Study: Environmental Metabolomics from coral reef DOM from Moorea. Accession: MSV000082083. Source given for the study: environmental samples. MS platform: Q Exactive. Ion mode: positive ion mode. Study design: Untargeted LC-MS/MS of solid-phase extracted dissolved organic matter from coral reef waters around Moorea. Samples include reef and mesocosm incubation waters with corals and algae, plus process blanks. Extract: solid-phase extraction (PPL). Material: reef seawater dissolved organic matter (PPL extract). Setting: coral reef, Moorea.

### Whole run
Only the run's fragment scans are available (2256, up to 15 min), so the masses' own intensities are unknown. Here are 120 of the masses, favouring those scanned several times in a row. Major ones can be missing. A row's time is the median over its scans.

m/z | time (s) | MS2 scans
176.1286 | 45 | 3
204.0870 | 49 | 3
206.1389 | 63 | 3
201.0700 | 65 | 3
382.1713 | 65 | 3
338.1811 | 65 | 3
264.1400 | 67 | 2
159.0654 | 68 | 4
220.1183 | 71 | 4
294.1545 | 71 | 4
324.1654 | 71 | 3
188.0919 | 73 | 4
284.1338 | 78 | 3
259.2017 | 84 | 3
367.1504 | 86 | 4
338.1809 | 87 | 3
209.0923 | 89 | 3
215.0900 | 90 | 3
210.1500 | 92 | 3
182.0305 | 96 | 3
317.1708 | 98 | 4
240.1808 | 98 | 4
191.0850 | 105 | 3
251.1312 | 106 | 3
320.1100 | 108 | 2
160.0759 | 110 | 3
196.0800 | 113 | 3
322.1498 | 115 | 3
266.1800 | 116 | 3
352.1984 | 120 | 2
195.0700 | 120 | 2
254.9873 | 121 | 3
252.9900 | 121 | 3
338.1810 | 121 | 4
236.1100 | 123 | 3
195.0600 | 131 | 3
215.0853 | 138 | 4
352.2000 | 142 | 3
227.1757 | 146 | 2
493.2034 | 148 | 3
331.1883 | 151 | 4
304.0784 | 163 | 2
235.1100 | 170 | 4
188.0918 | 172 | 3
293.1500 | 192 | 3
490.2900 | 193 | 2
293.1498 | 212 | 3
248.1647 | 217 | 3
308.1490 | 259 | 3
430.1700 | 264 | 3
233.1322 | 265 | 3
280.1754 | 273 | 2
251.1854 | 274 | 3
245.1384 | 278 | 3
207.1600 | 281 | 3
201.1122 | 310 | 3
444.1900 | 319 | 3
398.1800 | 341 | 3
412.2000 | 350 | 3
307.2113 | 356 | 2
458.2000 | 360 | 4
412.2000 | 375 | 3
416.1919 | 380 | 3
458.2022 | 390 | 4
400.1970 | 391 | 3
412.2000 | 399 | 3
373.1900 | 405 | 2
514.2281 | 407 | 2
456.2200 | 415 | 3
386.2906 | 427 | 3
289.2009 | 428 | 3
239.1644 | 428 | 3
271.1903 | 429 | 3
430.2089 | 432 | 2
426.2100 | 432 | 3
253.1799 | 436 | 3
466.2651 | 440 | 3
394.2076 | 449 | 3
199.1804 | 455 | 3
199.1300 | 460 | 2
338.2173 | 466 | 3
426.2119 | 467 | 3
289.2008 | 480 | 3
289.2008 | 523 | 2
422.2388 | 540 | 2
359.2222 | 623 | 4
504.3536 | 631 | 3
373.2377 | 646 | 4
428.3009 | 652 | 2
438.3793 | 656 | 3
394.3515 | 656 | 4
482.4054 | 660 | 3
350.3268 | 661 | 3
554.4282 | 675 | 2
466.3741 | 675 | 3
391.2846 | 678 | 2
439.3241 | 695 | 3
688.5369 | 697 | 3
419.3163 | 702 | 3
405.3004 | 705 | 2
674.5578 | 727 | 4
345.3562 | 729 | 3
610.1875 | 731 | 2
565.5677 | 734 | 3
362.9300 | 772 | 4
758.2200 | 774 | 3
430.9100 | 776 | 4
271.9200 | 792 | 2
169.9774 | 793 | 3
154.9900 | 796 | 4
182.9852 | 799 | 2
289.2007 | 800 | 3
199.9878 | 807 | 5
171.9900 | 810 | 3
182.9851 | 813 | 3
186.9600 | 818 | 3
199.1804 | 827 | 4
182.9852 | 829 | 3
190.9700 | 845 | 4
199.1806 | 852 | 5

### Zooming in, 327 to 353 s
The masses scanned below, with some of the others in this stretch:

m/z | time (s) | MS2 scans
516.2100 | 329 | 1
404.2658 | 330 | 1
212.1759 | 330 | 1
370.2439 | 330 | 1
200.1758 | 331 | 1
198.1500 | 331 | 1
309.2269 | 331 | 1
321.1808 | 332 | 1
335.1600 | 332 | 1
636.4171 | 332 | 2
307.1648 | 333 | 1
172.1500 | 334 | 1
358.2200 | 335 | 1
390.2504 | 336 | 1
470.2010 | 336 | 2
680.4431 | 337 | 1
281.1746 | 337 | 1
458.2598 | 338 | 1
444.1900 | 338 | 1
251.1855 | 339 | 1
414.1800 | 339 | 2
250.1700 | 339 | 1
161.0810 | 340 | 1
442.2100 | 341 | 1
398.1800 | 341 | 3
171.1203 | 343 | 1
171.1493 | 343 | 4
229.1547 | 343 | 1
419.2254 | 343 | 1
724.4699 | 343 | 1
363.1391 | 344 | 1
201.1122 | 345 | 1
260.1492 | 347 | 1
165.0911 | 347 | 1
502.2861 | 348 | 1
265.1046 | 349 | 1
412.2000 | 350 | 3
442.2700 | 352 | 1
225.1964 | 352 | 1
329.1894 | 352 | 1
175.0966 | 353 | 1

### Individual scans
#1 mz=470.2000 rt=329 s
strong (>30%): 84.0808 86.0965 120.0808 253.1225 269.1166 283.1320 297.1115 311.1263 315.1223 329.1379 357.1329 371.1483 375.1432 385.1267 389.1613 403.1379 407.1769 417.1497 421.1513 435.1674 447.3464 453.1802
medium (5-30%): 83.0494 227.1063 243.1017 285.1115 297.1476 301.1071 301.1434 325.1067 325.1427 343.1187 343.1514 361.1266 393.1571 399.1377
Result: Ion formula C22H32NO10+; adduct and structure open.
Fragment ions:
m/z 83.0494 C5H7O+
m/z 227.1063 C15H15O2+
m/z 243.1017 C15H15O3+
m/z 253.1225 C17H17O2+
m/z 297.1476 C19H21O3+
m/z 301.1434 C18H21O4+
m/z 325.1067 C19H17O5+
m/z 325.1427 C20H21O4+
m/z 329.1379 C19H21O5+
m/z 343.1187 C19H19O6+
m/z 357.1329 C20H21O6+
m/z 371.1483 C21H23O6+
m/z 375.1432 C20H23O7+
m/z 389.1613 C21H25O7+
m/z 403.1379 C21H23O8+
m/z 421.1513 C21H25O9+

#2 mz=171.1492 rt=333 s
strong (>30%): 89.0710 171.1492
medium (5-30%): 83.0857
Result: Ion C9H19N2O+, likely [M+H]+ of C9H18N2O; structure open.
Fragment ions:
m/z 83.0857 C6H11+ loss of C3H8N2O
m/z 89.0710 C3H9N2O+ loss of C6H10
m/z 171.1492 C9H19N2O+ (precursor)
Possible structures for C9H18N2O [M+H]+ (probability):
2-amino-N-cyclohexylpropanamide, CC(N)C(=O)NC1CCCCC1 0.08
2-(methylamino)-N-(1-methylcyclopentyl)acetamide, CNCC(=O)NC1(C)CCCC1 0.04
1-Cyclohexyl-3-ethylurea, CCNC(=O)NC1CCCCC1 0.04
not listed 0.84

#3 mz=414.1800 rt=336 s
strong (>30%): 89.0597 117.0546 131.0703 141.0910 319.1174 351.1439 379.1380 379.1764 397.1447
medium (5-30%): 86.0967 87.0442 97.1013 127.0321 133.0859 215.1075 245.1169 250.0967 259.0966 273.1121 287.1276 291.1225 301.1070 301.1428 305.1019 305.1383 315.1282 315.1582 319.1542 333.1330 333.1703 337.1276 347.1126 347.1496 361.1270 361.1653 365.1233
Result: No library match. Formula: undetermined. Small ions: 141.0910 C8H13O2+, 133.0859 C6H13O3+, 131.0703 C6H11O3+, 117.0546 C5H9O3+, 97.1013 C7H13+, 89.0597 C4H9O2+, 87.0442 C4H7O2+, 86.0967 C5H12N+.

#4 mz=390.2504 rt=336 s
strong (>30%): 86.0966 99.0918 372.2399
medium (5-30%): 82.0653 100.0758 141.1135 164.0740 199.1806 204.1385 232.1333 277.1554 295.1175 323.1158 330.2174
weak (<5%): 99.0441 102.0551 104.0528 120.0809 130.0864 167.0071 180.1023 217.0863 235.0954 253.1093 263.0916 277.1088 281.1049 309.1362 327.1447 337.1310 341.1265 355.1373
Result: Ion C20H32N5O3+, likely [M+H]+ of C20H31N5O3; structure open. Likely class: Carboxylic acids and derivatives.
Fragment ions:
m/z 82.0653 C5H8N+
m/z 86.0966 C5H12N+
m/z 99.0441 C5H7O2+
m/z 99.0918 C5H11N2+
m/z 100.0758 C5H10NO+
m/z 102.0551 C4H8NO2+
m/z 120.0809 C8H10N+
m/z 141.1135 C6H13N4+
m/z 199.1806 C11H23N2O+
m/z 204.1385 C13H18NO+
m/z 232.1333 C14H18NO2+
m/z 277.1554 C15H21N2O3+
m/z 330.2174 C19H28N3O2+ loss of CH4N2O
m/z 372.2399 C20H30N5O2+ loss of H2O
Possible structures for C20H31N5O3 [M+H]+ (probability):
Bacithrocin A 1, CC(C)CC(=O)NC(Cc1ccccc1)C(=O)NC(C=O)CCCNC(=N)N 0.20
CC(C)CC(NC(=O)Cc1ccccc1)C(=O)NC(C=O)CCCN=C(N)N 0.13
not listed 0.67

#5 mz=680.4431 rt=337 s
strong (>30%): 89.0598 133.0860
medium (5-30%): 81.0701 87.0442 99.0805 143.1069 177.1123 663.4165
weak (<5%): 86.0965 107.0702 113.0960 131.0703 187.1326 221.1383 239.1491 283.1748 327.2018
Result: Ion C30H66NO15+, likely [M+NH4]+ of C30H62O15; structure open. Likely class: Organooxygen compounds.
Fragment ions:
m/z 81.0701 C6H9+
m/z 87.0442 C4H7O2+
m/z 89.0598 C4H9O2+
m/z 99.0805 C6H11O+
m/z 131.0703 C6H11O3+
m/z 133.0860 C6H13O3+
m/z 143.1069 C8H15O2+
m/z 177.1123 C8H17O4+
m/z 187.1326 C10H19O3+
m/z 283.1748 C12H27O7+
m/z 663.4165 C30H63O15+ loss of NH3
Possible structures for C30H62O15 [M+NH4]+ (probability):
CCC(COCCOCCOCCOCCO)(COCCOCCOCCOCCO)COCCOCCOCCOCCO (in silico) 0.10
OCCOCCOCCOCCOCCOCCOCCCCOCCOCCOCCOCCOCCOCCOCCO 0.04
not listed 0.86

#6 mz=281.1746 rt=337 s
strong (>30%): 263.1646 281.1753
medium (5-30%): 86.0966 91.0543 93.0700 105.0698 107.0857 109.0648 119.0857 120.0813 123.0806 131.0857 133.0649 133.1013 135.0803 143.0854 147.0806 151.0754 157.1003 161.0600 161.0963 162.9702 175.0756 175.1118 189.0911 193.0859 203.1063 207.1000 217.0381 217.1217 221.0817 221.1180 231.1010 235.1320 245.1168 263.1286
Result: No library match. Formula: undetermined. Precursor loses H2O to 263.1646, C2H6O to 235.1320. Small ions: 135.0803 C9H11O+, 133.1013 C10H13+, 131.0857 C10H11+, 123.0806 C8H11O+, 120.0813 C8H10N+, 119.0857 C9H11+, 109.0648 C7H9O+, 107.0857 C8H11+, 105.0698 C8H9+, 93.0700 C7H9+, 91.0543 C7H7+, 86.0966 C5H12N+.

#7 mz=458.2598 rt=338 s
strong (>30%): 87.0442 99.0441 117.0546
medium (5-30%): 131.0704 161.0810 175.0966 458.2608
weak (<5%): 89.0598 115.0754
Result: Ion C19H40NO11+, likely [M+NH4]+ of C19H36O11; structure open. Likely class: Carboxylic acids and derivatives.
Fragment ions:
m/z 87.0442 C4H7O2+
m/z 99.0441 C5H7O2+
m/z 115.0754 C6H11O2+
m/z 117.0546 C5H9O3+
m/z 131.0704 C6H11O3+
m/z 161.0810 C7H13O4+
m/z 175.0966 C8H15O4+
m/z 458.2608 C19H40NO11+ (precursor)
Possible structures for C19H36O11 [M+NH4]+ (probability):
COC(=O)CCOCCOCCOCCOCCOCCOCCOCCC(=O)O 0.22
COC(=O)CCOCCOCCOCCOCCOCCOCCOCC(=O)OC 0.14
not listed 0.64

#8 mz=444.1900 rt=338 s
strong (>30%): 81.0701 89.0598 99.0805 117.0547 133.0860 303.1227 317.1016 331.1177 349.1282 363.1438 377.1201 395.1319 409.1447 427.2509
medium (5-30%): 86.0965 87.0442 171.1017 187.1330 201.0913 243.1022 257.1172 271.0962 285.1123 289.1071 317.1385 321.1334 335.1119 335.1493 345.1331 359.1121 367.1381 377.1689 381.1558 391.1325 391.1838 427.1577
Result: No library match. Formula: undetermined. Small ions: 171.1017 C9H15O3+, 133.0860 C6H13O3+, 117.0547 C5H9O3+, 99.0805 C6H11O+, 89.0598 C4H9O2+, 87.0442 C4H7O2+, 86.0965 C5H12N+, 81.0701 C6H9+.

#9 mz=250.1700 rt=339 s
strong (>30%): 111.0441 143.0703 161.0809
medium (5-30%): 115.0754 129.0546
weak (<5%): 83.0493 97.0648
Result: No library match. Formula: undetermined.

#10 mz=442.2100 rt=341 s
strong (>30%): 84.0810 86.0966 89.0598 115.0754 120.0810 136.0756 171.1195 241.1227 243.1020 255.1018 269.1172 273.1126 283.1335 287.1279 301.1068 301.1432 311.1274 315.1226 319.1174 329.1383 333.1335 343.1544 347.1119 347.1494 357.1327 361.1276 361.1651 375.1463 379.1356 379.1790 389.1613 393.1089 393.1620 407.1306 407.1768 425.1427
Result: Ion formula C21H32NO9+; adduct and structure open.
Fragment ions:
m/z 89.0598 C4H9O2+
m/z 115.0754 C6H11O2+
m/z 241.1227 C16H17O2+
m/z 243.1020 C15H15O3+
m/z 283.1335 C18H19O3+
m/z 301.1432 C18H21O4+
m/z 311.1274 C19H19O4+
m/z 315.1226 C18H19O5+
m/z 329.1383 C19H21O5+
m/z 333.1335 C18H21O6+
m/z 343.1544 C20H23O5+
m/z 347.1119 C18H19O7+
m/z 347.1494 C19H23O6+
m/z 357.1327 C20H21O6+
m/z 361.1276 C19H21O7+
m/z 361.1651 C20H25O6+
m/z 389.1613 C21H25O7+ loss of 2 H2O + NH3

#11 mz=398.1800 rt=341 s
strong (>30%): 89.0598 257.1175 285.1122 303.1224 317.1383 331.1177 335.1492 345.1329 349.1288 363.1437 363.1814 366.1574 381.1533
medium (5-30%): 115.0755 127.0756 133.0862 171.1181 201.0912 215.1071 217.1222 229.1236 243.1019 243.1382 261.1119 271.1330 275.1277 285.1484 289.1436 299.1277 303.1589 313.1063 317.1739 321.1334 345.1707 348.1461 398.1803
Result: Ion C19H28NO8+, likely [M+NH4]+ of C19H24O8; structure open.
Fragment ions:
m/z 89.0598 C4H9O2+
m/z 115.0755 C6H11O2+
m/z 127.0756 C7H11O2+
m/z 133.0862 C6H13O3+
m/z 201.0912 C13H13O2+
m/z 215.1071 C14H15O2+
m/z 217.1222 C14H17O2+
m/z 243.1382 C16H19O2+
m/z 257.1175 C16H17O3+
m/z 261.1119 C15H17O4+
m/z 271.1330 C17H19O3+
m/z 275.1277 C16H19O4+
m/z 285.1122 C17H17O4+
m/z 285.1484 C18H21O3+
m/z 289.1436 C17H21O4+
m/z 299.1277 C18H19O4+
m/z 303.1224 C17H19O5+
m/z 303.1589 C18H23O4+ loss of CH5NO4
m/z 313.1063 C18H17O5+
m/z 317.1383 C18H21O5+
m/z 321.1334 C17H21O6+ loss of C2H7NO2
m/z 331.1177 C18H19O6+
m/z 335.1492 C18H23O6+ loss of CH5NO2
m/z 345.1329 C19H21O6+ loss of 2 H2O + NH3
m/z 349.1288 C18H21O7+
m/z 363.1437 C19H23O7+ loss of H2O + NH3
m/z 381.1533 C19H25O8+ loss of NH3
m/z 398.1803 C19H28NO8+ (precursor)

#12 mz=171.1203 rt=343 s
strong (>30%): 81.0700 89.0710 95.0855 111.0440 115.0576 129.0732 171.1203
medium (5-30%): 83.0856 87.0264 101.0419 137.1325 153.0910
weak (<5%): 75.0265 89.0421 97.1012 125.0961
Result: Ion C10H19S+, likely [M+H]+ of C10H18S; structure open.
Fragment ions:
m/z 81.0700 C6H9+ loss of C4H10S
m/z 83.0856 C6H11+ loss of C4H8S
m/z 87.0264 C4H7S+ loss of C6H12
m/z 89.0421 C4H9S+ loss of C6H10
m/z 95.0855 C7H11+ loss of C3H8S
m/z 101.0419 C5H9S+ loss of C5H10
m/z 115.0576 C6H11S+ loss of C4H8
m/z 129.0732 C7H13S+ loss of C3H6
m/z 137.1325 C10H17+ loss of H2S
m/z 171.1203 C10H19S+ (precursor)

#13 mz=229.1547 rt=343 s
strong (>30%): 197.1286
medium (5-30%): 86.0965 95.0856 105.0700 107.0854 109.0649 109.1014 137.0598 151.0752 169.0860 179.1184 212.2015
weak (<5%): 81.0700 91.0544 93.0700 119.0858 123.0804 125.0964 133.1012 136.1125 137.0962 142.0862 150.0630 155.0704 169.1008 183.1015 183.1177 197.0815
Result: [M+H]+ of C11H20N2O3; a weak lead is Desthiobiotin methyl ester, COC(=O)CCCCCC1NC(=O)NC1C or something close to it.
Fragment ions:
m/z 81.0700 C6H9+
m/z 86.0965 C5H12N+
m/z 95.0856 C7H11+
m/z 105.0700 C8H9+
m/z 107.0854 C8H11+
m/z 109.0649 C7H9O+
m/z 109.1014 C8H13+
m/z 119.0858 C9H11+
m/z 123.0804 C8H11O+
m/z 133.1012 C10H13+
m/z 137.0598 C8H9O2+
m/z 137.0962 C9H13O+ loss of C2H8N2O2
m/z 151.0752 C9H11O2+
m/z 169.0860 C9H13O3+ loss of C2H8N2
m/z 179.1184 C10H15N2O+
m/z 197.1286 C10H17N2O2+ loss of CH4O
Possible structures for C11H20N2O3 [M+H]+ (probability):
Desthiobiotin methyl ester, COC(=O)CCCCCC1NC(=O)NC1C 0.27
not listed 0.73

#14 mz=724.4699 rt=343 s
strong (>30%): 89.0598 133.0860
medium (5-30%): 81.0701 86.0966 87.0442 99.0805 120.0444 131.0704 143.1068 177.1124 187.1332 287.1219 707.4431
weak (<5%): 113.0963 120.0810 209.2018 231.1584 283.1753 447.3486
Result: Ion C32H70NO16+, likely [M+NH4]+ of C32H66O16; structure open. Likely class: Organooxygen compounds.
Fragment ions:
m/z 81.0701 C6H9+
m/z 87.0442 C4H7O2+
m/z 89.0598 C4H9O2+
m/z 99.0805 C6H11O+
m/z 131.0704 C6H11O3+
m/z 133.0860 C6H13O3+
m/z 143.1068 C8H15O2+
m/z 177.1124 C8H17O4+
m/z 187.1332 C10H19O3+
m/z 707.4431 C32H67O16+ loss of NH3

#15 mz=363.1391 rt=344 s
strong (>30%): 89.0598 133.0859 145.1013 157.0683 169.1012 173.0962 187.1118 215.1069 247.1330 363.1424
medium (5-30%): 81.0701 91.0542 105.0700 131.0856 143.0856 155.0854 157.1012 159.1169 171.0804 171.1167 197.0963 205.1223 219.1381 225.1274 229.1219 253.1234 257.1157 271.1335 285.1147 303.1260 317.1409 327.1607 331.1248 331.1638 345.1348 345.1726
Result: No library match. Formula: undetermined. Small ions: 171.1167 C13H15+, 169.1012 C13H13+, 159.1169 C12H15+, 157.1012 C12H13+, 155.0854 C12H11+, 145.1013 C11H13+, 143.0856 C11H11+, 133.0859 C6H13O3+, 131.0856 C10H11+, 105.0700 C8H9+, 91.0542 C7H7+, 89.0598 C4H9O2+, 81.0701 C6H9+.

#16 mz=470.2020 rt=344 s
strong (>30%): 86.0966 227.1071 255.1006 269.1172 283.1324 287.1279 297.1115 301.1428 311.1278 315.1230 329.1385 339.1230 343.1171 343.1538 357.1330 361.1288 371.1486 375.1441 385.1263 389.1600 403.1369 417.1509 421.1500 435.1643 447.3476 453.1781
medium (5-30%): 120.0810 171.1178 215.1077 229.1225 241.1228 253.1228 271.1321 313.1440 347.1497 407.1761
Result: Ion formula C22H32NO10+; adduct and structure open.
Fragment ions:
m/z 171.1178 C13H15+
m/z 215.1077 C14H15O2+
m/z 227.1071 C15H15O2+
m/z 229.1225 C15H17O2+
m/z 241.1228 C16H17O2+
m/z 253.1228 C17H17O2+
m/z 271.1321 C17H19O3+
m/z 287.1279 C17H19O4+
m/z 301.1428 C18H21O4+
m/z 311.1278 C19H19O4+
m/z 313.1440 C19H21O4+
m/z 329.1385 C19H21O5+
m/z 339.1230 C20H19O5+
m/z 343.1171 C19H19O6+
m/z 343.1538 C20H23O5+
m/z 347.1497 C19H23O6+
m/z 357.1330 C20H21O6+
m/z 361.1288 C19H21O7+
m/z 371.1486 C21H23O6+
m/z 375.1441 C20H23O7+
m/z 389.1600 C21H25O7+
m/z 421.1500 C21H25O9+
m/z 435.1643 C22H27O9+ loss of H2O + NH3

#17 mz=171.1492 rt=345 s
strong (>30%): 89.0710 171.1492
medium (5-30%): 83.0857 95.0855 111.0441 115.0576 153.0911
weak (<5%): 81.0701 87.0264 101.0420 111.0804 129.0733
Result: Ion C9H19N2O+, likely [M+H]+ of C9H18N2O; structure open.
Fragment ions:
m/z 81.0701 C6H9+ loss of C3H10N2O
m/z 83.0857 C6H11+ loss of C3H8N2O
m/z 89.0710 C3H9N2O+ loss of C6H10
m/z 95.0855 C7H11+ loss of C2H8N2O
m/z 171.1492 C9H19N2O+ (precursor)
Possible structures for C9H18N2O [M+H]+ (probability):
3-Cyclohexyl-1,1-dimethylurea, CN(C)C(=O)NC1CCCCC1 0.14
1-Cyclohexyl-3-ethylurea, CCNC(=O)NC1CCCCC1 0.05
not listed 0.81

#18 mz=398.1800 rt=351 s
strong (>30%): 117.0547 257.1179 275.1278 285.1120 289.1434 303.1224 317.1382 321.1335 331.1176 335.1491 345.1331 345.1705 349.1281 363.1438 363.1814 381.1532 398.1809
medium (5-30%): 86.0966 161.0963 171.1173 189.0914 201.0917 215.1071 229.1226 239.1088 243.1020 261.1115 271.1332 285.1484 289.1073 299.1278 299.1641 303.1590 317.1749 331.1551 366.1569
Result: Ion formula C19H28NO8+; adduct and structure open.
Fragment ions:
m/z 117.0547 C5H9O3+
m/z 161.0963 C11H13O+
m/z 171.1173 C13H15+
m/z 189.0914 C12H13O2+
m/z 201.0917 C13H13O2+
m/z 215.1071 C14H15O2+
m/z 229.1226 C15H17O2+
m/z 257.1179 C16H17O3+
m/z 261.1115 C15H17O4+
m/z 271.1332 C17H19O3+
m/z 275.1278 C16H19O4+
m/z 285.1120 C17H17O4+
m/z 285.1484 C18H21O3+
m/z 289.1073 C16H17O5+
m/z 289.1434 C17H21O4+
m/z 299.1278 C18H19O4+
m/z 303.1224 C17H19O5+
m/z 303.1590 C18H23O4+ loss of CH5NO4
m/z 317.1382 C18H21O5+
m/z 321.1335 C17H21O6+ loss of C2H7NO2
m/z 331.1176 C18H19O6+
m/z 335.1491 C18H23O6+ loss of CH5NO2
m/z 345.1331 C19H21O6+ loss of 2 H2O + NH3
m/z 349.1281 C18H21O7+
m/z 363.1438 C19H23O7+ loss of H2O + NH3
m/z 381.1532 C19H25O8+ loss of NH3
m/z 398.1809 C19H28NO8+ (precursor)

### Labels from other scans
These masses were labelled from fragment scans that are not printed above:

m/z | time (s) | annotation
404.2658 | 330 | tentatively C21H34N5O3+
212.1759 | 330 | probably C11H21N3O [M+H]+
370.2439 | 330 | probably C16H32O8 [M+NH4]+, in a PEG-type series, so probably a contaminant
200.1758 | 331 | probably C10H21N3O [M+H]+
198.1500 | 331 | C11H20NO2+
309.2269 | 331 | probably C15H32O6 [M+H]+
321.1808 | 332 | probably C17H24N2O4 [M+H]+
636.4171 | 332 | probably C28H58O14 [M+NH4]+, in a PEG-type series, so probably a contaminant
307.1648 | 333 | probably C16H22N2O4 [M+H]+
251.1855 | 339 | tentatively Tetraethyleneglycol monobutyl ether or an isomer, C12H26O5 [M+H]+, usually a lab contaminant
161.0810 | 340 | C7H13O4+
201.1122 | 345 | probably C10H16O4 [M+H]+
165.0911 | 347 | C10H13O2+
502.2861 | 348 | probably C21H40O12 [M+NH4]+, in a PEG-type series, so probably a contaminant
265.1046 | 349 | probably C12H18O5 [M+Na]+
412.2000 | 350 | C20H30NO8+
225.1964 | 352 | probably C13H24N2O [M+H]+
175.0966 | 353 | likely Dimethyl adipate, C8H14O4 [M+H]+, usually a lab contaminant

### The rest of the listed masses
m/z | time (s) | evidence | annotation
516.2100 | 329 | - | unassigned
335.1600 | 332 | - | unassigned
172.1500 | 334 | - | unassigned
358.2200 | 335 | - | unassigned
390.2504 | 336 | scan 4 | probably C20H31N5O3 [M+H]+
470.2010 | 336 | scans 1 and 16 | C22H32NO10+
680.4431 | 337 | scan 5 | probably C30H62O15 [M+NH4]+, in a PEG-type series, so probably a contaminant
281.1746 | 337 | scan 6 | unassigned
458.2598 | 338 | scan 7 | probably C19H36O11 [M+NH4]+, in a PEG-type series, so probably a contaminant
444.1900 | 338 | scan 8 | unassigned
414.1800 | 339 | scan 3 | unassigned
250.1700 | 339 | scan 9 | unassigned
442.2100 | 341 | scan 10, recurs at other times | C21H32NO9+ (perhaps background, or a peak's tail)
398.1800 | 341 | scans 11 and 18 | probably C19H24O8 [M+NH4]+
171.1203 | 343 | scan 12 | probably C10H18S [M+H]+
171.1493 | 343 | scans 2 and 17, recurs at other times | probably C9H18N2O [M+H]+ (perhaps background, or a peak's tail)
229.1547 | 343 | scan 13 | tentatively Desthiobiotin methyl ester or an isomer, C11H20N2O3 [M+H]+
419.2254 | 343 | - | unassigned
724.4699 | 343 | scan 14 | probably C32H66O16 [M+NH4]+, in a PEG-type series, so probably a contaminant
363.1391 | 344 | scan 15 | unassigned
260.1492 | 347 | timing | probably [M+NH4]+ of the molecule that gives 265.1046 (C12H18O5)
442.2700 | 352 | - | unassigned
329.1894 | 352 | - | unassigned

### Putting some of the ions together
- At 349 s, 2 masses probably come from one molecule, C12H18O5: 265.1046 [M+Na]+ and 260.1492 [M+NH4]+.